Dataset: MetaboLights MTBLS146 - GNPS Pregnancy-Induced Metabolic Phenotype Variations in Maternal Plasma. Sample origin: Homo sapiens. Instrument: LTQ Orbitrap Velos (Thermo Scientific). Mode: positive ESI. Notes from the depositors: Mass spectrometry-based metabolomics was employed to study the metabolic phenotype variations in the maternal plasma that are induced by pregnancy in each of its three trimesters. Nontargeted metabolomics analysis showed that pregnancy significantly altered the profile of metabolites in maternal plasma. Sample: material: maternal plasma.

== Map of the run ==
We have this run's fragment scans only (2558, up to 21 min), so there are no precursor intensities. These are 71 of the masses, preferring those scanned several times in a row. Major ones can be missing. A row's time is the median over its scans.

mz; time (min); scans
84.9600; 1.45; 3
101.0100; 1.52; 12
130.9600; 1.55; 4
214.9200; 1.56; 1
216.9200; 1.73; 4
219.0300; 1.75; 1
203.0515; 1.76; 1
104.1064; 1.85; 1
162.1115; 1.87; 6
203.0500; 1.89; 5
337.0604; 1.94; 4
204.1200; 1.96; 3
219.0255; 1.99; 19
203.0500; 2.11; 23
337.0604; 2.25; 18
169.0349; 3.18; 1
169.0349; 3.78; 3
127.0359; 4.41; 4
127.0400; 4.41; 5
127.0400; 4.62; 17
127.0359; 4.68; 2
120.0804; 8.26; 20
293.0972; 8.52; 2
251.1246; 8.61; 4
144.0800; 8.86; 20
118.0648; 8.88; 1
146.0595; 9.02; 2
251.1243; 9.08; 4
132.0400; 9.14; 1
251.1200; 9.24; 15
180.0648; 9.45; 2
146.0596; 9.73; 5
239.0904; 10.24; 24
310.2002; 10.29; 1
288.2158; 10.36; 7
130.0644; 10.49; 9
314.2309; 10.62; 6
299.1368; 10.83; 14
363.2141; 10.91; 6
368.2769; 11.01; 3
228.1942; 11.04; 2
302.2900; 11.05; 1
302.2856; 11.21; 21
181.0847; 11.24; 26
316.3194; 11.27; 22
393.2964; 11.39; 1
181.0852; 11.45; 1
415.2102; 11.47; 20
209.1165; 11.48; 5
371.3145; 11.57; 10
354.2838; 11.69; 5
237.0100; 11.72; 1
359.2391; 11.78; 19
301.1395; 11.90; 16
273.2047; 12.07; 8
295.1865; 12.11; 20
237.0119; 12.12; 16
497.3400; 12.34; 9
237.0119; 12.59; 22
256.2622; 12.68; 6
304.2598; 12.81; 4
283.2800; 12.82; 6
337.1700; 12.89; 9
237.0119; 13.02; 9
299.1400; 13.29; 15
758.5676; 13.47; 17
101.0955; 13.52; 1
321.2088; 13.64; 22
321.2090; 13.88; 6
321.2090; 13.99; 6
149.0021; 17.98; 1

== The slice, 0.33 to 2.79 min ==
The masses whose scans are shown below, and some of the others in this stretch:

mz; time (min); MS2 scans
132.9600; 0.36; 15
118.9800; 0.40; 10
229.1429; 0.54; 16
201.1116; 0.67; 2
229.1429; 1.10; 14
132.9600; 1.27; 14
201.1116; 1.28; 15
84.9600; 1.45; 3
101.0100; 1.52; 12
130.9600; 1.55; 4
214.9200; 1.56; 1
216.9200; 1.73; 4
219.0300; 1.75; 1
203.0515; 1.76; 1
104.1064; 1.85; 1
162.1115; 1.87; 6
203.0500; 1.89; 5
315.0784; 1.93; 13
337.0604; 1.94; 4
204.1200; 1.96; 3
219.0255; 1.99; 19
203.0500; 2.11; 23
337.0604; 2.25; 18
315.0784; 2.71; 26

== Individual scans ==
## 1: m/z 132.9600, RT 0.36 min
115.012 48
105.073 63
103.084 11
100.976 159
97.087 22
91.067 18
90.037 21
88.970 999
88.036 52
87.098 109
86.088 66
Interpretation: Likely inorganic or metal-containing ion. This scan alone may not settle the call.

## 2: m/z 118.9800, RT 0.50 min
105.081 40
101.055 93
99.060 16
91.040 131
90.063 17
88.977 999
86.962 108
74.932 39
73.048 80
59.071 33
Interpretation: Likely inorganic or metal-containing ion. This scan alone may not settle the call.

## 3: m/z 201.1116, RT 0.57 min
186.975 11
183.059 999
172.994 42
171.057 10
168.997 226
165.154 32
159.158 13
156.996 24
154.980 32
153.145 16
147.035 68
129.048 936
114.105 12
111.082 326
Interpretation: Best ion formula, uncertain: C10H17O4+. This scan alone may not settle the call. Much of the strong signal is not assigned to this ion.

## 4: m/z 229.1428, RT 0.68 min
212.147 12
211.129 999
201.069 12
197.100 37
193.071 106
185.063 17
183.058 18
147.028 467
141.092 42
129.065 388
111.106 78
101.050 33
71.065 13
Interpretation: Best ion formula, uncertain: C12H21O4+. This scan alone may not settle the call.

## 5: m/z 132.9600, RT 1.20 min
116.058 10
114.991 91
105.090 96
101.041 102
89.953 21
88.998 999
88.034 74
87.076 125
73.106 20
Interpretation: Likely inorganic or metal-containing ion. This scan alone may not settle the call.

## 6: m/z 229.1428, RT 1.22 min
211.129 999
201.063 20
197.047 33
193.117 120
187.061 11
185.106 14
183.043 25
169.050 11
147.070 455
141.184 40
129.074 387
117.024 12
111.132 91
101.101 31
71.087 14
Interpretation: Best ion formula, uncertain: C12H21O4+. This scan alone may not settle the call.

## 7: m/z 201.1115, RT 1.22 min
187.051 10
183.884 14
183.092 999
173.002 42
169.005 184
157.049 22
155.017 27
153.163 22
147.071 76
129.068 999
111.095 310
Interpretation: Best ion formula, uncertain: C10H17O4+. This scan alone may not settle the call. Much of the strong signal is not assigned to this ion.

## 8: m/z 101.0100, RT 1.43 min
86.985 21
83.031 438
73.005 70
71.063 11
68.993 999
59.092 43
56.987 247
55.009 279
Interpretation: Likely inorganic or metal-containing ion. This scan alone may not settle the call.

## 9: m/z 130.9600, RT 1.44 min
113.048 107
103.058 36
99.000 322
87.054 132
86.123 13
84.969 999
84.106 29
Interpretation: Likely inorganic or metal-containing ion. This scan alone may not settle the call.

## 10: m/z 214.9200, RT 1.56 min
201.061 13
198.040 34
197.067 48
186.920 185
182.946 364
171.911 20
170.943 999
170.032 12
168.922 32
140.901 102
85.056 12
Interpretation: Likely inorganic or metal-containing ion.

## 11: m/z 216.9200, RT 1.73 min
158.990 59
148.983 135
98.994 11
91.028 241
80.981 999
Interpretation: Likely inorganic or metal-containing ion.

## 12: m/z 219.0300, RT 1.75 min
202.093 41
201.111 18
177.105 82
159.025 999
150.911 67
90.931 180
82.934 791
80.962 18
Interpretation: Likely inorganic or metal-containing ion. This scan alone may not settle the call.

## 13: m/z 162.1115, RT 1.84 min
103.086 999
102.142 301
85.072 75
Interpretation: Best ion formula, uncertain: C7H16NO3+. This scan alone may not settle the call. Much of the strong signal is not assigned to this ion.

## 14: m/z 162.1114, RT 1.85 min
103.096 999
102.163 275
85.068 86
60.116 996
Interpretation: Best ion formula, uncertain: C7H16NO3+. This scan alone may not settle the call. Much of the strong signal is not assigned to this ion.

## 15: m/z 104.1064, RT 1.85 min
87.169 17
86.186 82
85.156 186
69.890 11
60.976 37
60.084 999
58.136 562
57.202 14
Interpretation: Best ion formula, uncertain: C5H14NO+. Much of the strong signal is not assigned to this ion.

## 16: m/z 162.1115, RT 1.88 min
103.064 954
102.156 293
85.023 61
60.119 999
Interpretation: Best ion formula, uncertain: C7H16NO3+. This scan alone may not settle the call. Much of the strong signal is not assigned to this ion.

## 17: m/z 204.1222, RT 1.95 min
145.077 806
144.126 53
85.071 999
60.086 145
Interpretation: Composition C9H18NO4+; not identified further. This scan alone may not settle the call. Much of the strong signal is not assigned to this ion.

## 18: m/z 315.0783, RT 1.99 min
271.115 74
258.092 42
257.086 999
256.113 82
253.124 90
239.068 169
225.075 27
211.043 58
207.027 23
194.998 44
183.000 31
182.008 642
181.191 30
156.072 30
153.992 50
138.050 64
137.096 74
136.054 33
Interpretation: Likely EDTA, O=C(O)CN(CCN(CC(=O)O)CC(=O)O)CC(=O)O (C10H16N2O8, [M+Na]+). This scan alone may not settle the call.
Fragment ions: 137.096: C9H13O+; 182.008: C7H4NO5+; 211.043: C6H11O8+; 239.068: C10H11N2O5+
Structure candidates for C10H16N2O8 [M+Na]+, most likely first: EDTA, O=C(O)CN(CCN(CC(=O)O)CC(=O)O)CC(=O)O: 0.87; none of these: 0.13

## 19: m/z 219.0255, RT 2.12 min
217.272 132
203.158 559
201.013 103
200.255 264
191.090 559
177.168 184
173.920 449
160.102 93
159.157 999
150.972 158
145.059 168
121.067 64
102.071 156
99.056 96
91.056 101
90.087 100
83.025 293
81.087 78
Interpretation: Likely inorganic or metal-containing ion. This scan alone may not settle the call.

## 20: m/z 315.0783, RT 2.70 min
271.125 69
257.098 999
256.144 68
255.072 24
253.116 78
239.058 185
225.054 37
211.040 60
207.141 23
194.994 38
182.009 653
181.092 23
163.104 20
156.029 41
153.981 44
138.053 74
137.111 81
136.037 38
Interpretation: Best ion formula, uncertain: C10H16N2NaO8+. This scan alone may not settle the call. Much of the strong signal is not assigned to this ion.

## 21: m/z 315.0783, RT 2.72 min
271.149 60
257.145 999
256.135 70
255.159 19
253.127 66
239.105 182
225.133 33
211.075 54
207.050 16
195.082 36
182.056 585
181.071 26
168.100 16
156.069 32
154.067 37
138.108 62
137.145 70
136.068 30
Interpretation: Best ion formula, uncertain: C10H16N2NaO8+. This scan alone may not settle the call. Much of the strong signal is not assigned to this ion.

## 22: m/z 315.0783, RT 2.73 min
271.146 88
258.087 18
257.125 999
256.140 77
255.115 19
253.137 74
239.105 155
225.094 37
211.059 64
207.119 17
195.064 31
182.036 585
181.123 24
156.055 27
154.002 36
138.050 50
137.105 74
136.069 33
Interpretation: Best ion formula, uncertain: C10H16N2NaO8+. This scan alone may not settle the call. Much of the strong signal is not assigned to this ion.

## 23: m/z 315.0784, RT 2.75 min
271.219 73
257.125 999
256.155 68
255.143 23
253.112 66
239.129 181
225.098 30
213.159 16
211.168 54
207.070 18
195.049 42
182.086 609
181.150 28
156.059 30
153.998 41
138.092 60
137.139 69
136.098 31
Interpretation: Best ion formula, uncertain: C10H16N2NaO8+. This scan alone may not settle the call. Much of the strong signal is not assigned to this ion.

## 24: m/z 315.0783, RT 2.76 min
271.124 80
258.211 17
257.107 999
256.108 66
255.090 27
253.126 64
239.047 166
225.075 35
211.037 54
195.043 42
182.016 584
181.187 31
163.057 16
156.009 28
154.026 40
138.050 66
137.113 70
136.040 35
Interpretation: Best ion formula, uncertain: C10H16N2NaO8+. This scan alone may not settle the call. Much of the strong signal is not assigned to this ion.

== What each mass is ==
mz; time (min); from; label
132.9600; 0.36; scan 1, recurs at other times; probably an inorganic or metal-containing ion (perhaps background, or a peak's tail)
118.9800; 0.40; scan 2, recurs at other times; probably an inorganic or metal-containing ion (perhaps background, or a peak's tail)
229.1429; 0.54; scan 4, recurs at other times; tentatively C12H21O4+ (perhaps background, or a peak's tail)
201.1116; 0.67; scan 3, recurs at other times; tentatively C10H17O4+ (the spectrum may be mixed) (perhaps background, or a peak's tail)
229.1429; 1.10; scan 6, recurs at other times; tentatively C12H21O4+ (perhaps background, or a peak's tail)
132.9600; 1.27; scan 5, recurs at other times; probably an inorganic or metal-containing ion (perhaps background, or a peak's tail)
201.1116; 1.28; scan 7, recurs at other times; tentatively C10H17O4+ (the spectrum may be mixed) (perhaps background, or a peak's tail)
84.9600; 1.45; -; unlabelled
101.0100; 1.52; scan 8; probably an inorganic or metal-containing ion
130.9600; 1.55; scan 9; probably an inorganic or metal-containing ion
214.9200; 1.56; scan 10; probably an inorganic or metal-containing ion
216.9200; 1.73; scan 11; probably an inorganic or metal-containing ion
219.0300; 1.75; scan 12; probably an inorganic or metal-containing ion
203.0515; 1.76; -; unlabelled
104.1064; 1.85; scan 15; tentatively C5H14NO+ (the spectrum may be mixed)
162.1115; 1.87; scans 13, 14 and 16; tentatively C7H16NO3+ (the spectrum may be mixed)
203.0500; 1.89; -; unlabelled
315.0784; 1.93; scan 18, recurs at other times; likely EDTA, C10H16N2O8 [M+Na]+, usually a lab contaminant (perhaps background, or a peak's tail)
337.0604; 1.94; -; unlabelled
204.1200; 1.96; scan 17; probably C9H18NO4+ (the spectrum may be mixed)
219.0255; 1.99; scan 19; probably an inorganic or metal-containing ion
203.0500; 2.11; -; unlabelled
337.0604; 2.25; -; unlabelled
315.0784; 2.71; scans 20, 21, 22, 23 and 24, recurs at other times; tentatively C10H16N2NaO8+ (the spectrum may be mixed) (perhaps background, or a peak's tail)